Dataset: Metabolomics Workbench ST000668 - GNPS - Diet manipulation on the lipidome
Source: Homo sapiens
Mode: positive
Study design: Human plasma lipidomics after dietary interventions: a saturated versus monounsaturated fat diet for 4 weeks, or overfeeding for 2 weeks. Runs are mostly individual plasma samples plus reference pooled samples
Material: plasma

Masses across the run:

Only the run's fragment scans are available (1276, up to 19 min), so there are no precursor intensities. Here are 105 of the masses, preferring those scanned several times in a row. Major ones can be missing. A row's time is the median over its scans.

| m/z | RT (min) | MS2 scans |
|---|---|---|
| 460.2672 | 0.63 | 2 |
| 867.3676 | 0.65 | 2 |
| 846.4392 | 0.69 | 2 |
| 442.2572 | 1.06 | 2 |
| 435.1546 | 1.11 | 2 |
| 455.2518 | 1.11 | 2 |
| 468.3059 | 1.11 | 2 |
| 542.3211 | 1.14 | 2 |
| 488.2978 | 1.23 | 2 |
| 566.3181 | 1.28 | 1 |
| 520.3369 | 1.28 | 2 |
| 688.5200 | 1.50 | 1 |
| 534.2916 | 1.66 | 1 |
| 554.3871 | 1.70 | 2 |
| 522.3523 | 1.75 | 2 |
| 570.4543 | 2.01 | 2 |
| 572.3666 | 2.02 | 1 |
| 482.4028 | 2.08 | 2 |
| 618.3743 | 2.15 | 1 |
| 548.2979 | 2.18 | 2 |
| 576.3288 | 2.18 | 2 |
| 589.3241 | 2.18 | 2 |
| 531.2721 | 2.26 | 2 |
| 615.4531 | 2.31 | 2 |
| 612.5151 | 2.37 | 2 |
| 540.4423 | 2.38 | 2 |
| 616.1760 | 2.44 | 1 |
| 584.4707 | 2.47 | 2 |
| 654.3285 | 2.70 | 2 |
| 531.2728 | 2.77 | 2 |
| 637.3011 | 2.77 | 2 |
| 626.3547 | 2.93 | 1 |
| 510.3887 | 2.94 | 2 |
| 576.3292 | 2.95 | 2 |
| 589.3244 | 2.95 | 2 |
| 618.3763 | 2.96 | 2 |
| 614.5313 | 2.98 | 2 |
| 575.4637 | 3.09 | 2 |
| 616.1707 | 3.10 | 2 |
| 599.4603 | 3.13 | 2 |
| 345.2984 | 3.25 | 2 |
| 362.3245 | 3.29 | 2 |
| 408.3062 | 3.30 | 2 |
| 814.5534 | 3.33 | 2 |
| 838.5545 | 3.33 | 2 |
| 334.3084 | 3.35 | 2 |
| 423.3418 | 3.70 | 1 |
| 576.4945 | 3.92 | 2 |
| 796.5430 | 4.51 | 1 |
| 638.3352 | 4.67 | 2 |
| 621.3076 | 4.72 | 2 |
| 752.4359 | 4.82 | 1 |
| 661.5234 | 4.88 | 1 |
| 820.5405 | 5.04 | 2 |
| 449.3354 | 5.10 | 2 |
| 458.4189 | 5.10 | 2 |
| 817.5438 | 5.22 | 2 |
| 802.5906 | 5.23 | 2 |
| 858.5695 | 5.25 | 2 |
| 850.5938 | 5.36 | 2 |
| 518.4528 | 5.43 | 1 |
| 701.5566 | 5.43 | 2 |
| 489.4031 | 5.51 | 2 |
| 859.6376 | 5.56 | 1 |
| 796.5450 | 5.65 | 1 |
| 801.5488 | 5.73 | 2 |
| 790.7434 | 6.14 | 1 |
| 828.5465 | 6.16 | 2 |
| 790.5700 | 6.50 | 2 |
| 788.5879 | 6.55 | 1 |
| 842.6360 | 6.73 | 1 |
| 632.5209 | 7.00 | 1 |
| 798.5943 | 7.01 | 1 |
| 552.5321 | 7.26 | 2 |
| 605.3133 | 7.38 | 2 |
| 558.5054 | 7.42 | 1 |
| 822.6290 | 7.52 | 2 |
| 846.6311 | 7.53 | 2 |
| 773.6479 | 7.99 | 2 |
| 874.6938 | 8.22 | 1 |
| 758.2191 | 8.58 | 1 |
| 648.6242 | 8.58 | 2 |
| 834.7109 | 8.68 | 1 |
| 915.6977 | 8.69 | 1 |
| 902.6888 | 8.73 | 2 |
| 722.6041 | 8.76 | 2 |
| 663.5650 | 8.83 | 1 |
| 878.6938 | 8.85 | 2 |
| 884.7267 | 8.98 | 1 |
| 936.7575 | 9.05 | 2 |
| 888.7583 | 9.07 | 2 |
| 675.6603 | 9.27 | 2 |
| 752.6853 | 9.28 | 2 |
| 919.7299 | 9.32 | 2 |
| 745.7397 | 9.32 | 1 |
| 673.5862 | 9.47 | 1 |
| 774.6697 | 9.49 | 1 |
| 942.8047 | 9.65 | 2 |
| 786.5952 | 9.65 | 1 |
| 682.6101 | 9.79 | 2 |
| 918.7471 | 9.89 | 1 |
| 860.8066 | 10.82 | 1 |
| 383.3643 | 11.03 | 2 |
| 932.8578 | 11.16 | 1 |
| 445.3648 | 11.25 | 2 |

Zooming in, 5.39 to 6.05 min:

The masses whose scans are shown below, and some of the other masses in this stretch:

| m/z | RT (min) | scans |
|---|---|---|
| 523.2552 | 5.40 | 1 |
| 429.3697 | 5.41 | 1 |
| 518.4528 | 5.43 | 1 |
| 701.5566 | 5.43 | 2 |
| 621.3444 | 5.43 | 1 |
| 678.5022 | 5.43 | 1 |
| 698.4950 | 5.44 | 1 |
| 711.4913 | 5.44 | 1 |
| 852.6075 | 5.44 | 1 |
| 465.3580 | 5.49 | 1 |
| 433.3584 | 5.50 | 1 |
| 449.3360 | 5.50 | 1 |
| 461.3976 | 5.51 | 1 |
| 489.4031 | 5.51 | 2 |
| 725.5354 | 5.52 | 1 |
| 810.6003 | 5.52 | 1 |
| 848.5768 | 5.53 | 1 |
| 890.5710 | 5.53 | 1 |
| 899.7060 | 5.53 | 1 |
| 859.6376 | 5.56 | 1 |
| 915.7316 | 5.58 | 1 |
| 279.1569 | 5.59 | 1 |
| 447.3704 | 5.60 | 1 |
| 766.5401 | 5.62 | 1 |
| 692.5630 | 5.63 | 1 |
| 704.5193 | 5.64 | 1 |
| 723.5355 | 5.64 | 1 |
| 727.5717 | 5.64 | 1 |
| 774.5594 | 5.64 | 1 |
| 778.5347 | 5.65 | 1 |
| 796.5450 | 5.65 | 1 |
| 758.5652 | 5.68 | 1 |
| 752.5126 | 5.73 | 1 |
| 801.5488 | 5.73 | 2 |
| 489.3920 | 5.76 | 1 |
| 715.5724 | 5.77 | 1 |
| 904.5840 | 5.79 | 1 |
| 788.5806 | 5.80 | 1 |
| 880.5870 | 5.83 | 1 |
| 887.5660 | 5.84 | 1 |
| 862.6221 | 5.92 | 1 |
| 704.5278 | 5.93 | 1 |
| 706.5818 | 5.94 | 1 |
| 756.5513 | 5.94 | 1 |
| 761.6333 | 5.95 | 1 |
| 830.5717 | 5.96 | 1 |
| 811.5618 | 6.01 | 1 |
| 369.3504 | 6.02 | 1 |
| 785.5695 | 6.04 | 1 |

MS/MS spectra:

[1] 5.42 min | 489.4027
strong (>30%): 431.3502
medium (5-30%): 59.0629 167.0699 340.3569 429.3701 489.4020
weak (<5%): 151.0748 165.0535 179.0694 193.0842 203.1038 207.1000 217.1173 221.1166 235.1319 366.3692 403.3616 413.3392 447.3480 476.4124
Tentative formulas, best first: C30H53N2O3+ 0.80. If right, neutral C30H52N2O3, [M+H]+. Assuming C30H53N2O3+: fragments: 431.3502 C28H47O3+, 429.3701 C29H49O2+, 340.3569 C22H46NO+, 167.0699 C9H11O3+. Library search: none.

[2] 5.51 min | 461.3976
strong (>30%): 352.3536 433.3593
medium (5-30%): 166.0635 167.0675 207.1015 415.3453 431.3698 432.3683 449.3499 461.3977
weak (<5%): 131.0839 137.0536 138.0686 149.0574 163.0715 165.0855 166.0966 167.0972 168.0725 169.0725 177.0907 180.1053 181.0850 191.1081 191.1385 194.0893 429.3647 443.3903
Best ion formula, uncertain: C30H53O3+. A better scan would help confirm this. Much of the strong signal is not assigned to this ion.

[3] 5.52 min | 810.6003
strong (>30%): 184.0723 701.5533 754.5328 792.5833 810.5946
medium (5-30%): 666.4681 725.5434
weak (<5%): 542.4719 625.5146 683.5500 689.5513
[M+H]+ of PC 38:4, C46H84NO8P (rule-based lipid annotation).
Peak formulas, by exact mass: m/z 184.0723 C5H15NO4P+ | m/z 725.5434 C42H78O7P+ (C4H7NO lost) | m/z 754.5328 C42H77NO8P+ (C4H8 lost) | m/z 810.5946 precursor

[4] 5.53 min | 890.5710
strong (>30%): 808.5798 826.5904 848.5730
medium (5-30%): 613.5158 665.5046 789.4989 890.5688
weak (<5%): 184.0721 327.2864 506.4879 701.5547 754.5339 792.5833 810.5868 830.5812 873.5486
Likely formula C46H81O13P ([M+NH4]+, ion C46H85NO13P+). A better scan would help confirm this.
Peak formulas, by exact mass: m/z 613.5158 C40H69O4+ | m/z 665.5046 C43H70O3P+ | m/z 848.5730 C45H85O12P+• | m/z 873.5486 C46H82O13P+ (NH3 lost) | m/z 890.5688 precursor

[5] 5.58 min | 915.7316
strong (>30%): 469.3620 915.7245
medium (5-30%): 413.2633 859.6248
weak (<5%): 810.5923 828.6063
The ion is C58H100NaO6+.
Peak formulas, by exact mass: m/z 413.2633 C24H38NaO4+ | m/z 469.3620 C29H50NaO3+

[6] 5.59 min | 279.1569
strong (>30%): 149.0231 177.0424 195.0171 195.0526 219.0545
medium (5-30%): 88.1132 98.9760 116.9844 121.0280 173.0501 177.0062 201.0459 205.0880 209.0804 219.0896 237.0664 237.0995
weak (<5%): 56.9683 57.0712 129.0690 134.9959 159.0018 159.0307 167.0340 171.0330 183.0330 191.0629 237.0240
Likely formula C16H22O4 ([M+H]+, ion C16H23O4+). Much of the strong signal is not assigned to this ion.

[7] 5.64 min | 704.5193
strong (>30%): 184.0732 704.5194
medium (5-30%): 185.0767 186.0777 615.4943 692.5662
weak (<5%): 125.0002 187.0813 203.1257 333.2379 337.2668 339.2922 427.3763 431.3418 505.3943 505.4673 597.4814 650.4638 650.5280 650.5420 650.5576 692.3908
PC 30:1, C38H74NO8P, [M+H]+; phosphatidylcholine by its class-specific fragments.
Peak formulas, by exact mass: m/z 184.0732 C5H15NO4P+ | m/z 597.4814 C32H70O7P+ (C6H5NO lost) | m/z 704.5194 precursor

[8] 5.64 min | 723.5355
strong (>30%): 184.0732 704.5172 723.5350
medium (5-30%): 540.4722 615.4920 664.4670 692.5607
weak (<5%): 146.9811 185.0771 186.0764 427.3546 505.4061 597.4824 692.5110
Likely the lipid SM 34:2;O2 (C39H77N2O6P, [M+Na]+).
Peak formulas, by exact mass: m/z 540.4722 C34H63NNaO2+ (C5H14NO4P lost) | m/z 664.4670 C36H68NNaO6P+ (C3H9N lost) | m/z 723.5350 precursor

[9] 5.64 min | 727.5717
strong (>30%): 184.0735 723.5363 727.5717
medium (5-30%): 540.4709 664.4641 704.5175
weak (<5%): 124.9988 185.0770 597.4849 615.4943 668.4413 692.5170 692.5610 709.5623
[M+H]+ of SM 36:3;O2, C41H79N2O6P (rule-based lipid annotation).
Peak formulas, by exact mass: m/z 184.0735 C5H15NO4P+ | m/z 727.5717 precursor

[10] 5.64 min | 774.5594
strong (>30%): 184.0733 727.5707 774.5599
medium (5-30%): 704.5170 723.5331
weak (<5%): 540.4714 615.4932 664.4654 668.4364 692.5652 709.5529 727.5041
Best ion formula, uncertain: C42H81NO9P+. A better scan would help confirm this.

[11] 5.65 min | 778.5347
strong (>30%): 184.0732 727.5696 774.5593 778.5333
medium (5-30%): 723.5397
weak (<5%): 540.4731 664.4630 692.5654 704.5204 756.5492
The ion is C44H77NO8P+. Much of the strong signal is not assigned to this ion.

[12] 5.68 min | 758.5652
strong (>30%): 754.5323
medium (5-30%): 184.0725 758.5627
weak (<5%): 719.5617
The ion is C42H81NO8P+. Much of the strong signal is not assigned to this ion.

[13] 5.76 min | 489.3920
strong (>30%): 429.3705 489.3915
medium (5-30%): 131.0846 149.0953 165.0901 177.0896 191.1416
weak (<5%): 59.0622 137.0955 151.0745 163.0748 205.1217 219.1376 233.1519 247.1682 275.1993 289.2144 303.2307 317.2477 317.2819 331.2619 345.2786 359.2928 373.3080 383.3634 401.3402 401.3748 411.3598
The ion is C31H53O4+.
Peak formulas, by exact mass: m/z 131.0846 C10H11+ | m/z 137.0955 C9H13O+ | m/z 149.0953 C10H13O+ | m/z 165.0901 C10H13O2+ | m/z 177.0896 C11H13O2+ | m/z 191.1416 C13H19O+ | m/z 233.1519 C15H21O2+ | m/z 373.3080 C25H41O2+ (C6H12O2 lost) | m/z 401.3748 C28H49O+ (C3H4O3 lost) | m/z 429.3705 C29H49O2+ (C2H4O2 lost) | m/z 489.3915 precursor

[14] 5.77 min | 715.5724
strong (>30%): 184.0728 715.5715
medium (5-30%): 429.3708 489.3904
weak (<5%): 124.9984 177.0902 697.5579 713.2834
Lipid: SM 35:2;O2 (C40H79N2O6P, [M+H]+).
Peak formulas, by exact mass: m/z 184.0728 C5H15NO4P+ | m/z 715.5715 precursor

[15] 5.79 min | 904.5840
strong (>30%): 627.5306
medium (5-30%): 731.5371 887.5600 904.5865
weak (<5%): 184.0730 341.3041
Level 3: PI 38:4 | C47H83O13P | [M+NH4]+.
Peak formulas, by exact mass: m/z 341.3041 C21H41O3+ | m/z 627.5306 C41H71O4+ | m/z 887.5600 C47H84O13P+ (NH3 lost) | m/z 904.5865 precursor

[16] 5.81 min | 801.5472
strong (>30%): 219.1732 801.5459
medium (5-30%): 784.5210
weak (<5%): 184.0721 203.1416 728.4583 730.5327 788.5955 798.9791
[M+NH4]+ of C48H69N3O6; best candidate, uncertain: Irganox 3114, CC(C)(C)c1cc(Cn2c(=O)n(Cc3cc(C(C)(C)C)c(O)c(C(C)(C)C)c3)c(=O)n(Cc3cc(C(C)(C)C)c(O)c(C(C)(C)C)c3)c2=O)cc(C(C)(C)C)c1O. Likely class: Benzene and substituted derivatives.
Ranked candidates for C48H69N3O6 [M+NH4]+: Irganox 3114, CC(C)(C)c1cc(Cn2c(=O)n(Cc3cc(C(C)(C)C)c(O)c(C(C)(C)C)c3)c(=O)n(Cc3cc(C(C)(C)C)c(O)c(C(C)(C)C)c3)c2=O)cc(C(C)(C)C)c1O, p=65% | not listed, p=35%
Peak formulas, by exact mass: m/z 219.1732 C15H23O+ | m/z 728.4583 C44H62N3O6+ (C4H11N lost) | m/z 784.5210 C48H70N3O6+ (NH3 lost) | m/z 801.5459 precursor

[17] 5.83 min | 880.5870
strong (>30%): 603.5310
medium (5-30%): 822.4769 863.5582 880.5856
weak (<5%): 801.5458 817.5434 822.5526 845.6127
Level 3: PI 36:2 | C45H83O13P | [M+NH4]+. Sum composition; the individual chains are not resolved.
Peak formulas, by exact mass: m/z 603.5310 C39H71O4+ | m/z 863.5582 C45H84O13P+ (NH3 lost) | m/z 880.5856 precursor

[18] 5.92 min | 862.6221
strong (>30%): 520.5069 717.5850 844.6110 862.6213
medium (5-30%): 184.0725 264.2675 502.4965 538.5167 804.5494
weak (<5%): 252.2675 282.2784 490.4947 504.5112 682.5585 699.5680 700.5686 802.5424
Tentatively the lipid Hex2Cer 34:1;O2 (C46H87NO13, [M+H]+).
Peak formulas, by exact mass: m/z 264.2675 C18H34N+ | m/z 502.4965 C34H64NO+ | m/z 520.5069 C34H66NO2+ | m/z 538.5167 C34H68NO3+ | m/z 682.5585 C40H76NO7+ (C6H12O6 lost) | m/z 717.5850 C41H81O9+ (C5H7NO4 lost) | m/z 844.6110 C46H86NO12+ (H2O lost) | m/z 862.6213 precursor

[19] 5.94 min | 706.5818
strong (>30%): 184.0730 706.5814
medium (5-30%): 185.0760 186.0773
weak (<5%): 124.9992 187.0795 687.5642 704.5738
Tentative formulas, best first: C38H81N3O6P+ 0.19. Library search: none.

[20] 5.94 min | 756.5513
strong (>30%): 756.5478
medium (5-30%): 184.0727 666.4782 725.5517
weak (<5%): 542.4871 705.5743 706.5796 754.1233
Level 3: PC 34:3 | C42H78NO8P | [M+H]+.
Peak formulas, by exact mass: m/z 184.0727 C5H15NO4P+ | m/z 666.4782 C42H67O4P+• | m/z 756.5478 precursor

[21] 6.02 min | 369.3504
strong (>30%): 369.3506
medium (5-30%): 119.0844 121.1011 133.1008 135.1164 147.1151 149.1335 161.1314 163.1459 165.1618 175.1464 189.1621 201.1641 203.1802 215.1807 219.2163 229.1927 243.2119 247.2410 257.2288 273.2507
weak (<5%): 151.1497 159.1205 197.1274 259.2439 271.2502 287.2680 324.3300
The ion is C27H45+. A better scan would help confirm this.

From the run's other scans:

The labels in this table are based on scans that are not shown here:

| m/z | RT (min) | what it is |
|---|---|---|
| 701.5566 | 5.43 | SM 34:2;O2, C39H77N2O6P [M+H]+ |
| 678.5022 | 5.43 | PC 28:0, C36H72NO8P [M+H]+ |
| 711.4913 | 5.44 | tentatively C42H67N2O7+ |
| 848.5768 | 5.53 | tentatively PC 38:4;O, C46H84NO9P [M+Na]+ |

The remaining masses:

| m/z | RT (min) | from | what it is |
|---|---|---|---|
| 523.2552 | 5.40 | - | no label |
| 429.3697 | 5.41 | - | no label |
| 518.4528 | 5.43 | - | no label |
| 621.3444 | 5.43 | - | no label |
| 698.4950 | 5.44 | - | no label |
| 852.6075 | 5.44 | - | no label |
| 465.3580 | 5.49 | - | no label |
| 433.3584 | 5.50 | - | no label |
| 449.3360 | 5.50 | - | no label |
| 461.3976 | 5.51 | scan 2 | tentatively C30H53O3+ (the spectrum may be mixed) |
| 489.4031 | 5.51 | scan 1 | no label |
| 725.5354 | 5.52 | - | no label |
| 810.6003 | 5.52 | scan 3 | PC 38:4, C46H84NO8P [M+H]+ |
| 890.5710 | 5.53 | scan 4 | probably C46H81O13P [M+NH4]+ |
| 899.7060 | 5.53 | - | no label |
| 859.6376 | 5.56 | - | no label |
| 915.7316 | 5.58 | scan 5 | C58H100NaO6+ |
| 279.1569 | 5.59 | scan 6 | probably C16H22O4 [M+H]+ (the spectrum may be mixed) |
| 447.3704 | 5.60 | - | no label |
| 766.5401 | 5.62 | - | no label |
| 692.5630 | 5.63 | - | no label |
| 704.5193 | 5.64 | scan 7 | PC 30:1, C38H74NO8P [M+H]+ |
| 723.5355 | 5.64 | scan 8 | likely SM 34:2;O2, C39H77N2O6P [M+Na]+ |
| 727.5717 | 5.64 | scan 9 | SM 36:3;O2, C41H79N2O6P [M+H]+ |
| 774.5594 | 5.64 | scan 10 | tentatively C42H81NO9P+ |
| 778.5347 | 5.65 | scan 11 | probably C44H77NO8P+ (the spectrum may be mixed) |
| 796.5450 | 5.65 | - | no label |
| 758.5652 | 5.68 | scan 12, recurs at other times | probably C42H81NO8P+ (the spectrum may be mixed) (perhaps background, or a peak's tail) |
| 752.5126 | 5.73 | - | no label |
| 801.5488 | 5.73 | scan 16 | tentatively Irganox 3114, C48H69N3O6 [M+NH4]+, usually a lab contaminant |
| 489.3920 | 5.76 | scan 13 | C31H53O4+ |
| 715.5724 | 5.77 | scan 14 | SM 35:2;O2, C40H79N2O6P [M+H]+ |
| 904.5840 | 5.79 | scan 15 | PI 38:4, C47H83O13P [M+NH4]+ |
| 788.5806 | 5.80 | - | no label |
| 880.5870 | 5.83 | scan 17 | PI 36:2, C45H83O13P [M+NH4]+ |
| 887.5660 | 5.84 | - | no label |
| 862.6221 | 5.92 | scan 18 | tentatively Hex2Cer 34:1;O2, C46H87NO13 [M+H]+ |
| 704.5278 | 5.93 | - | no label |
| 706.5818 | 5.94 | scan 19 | no label |
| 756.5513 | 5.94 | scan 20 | PC 34:3, C42H78NO8P [M+H]+ |
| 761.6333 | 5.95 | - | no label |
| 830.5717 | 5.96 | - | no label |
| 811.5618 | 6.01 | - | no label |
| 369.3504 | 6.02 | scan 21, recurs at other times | probably C27H45+ (perhaps background, or a peak's tail) |
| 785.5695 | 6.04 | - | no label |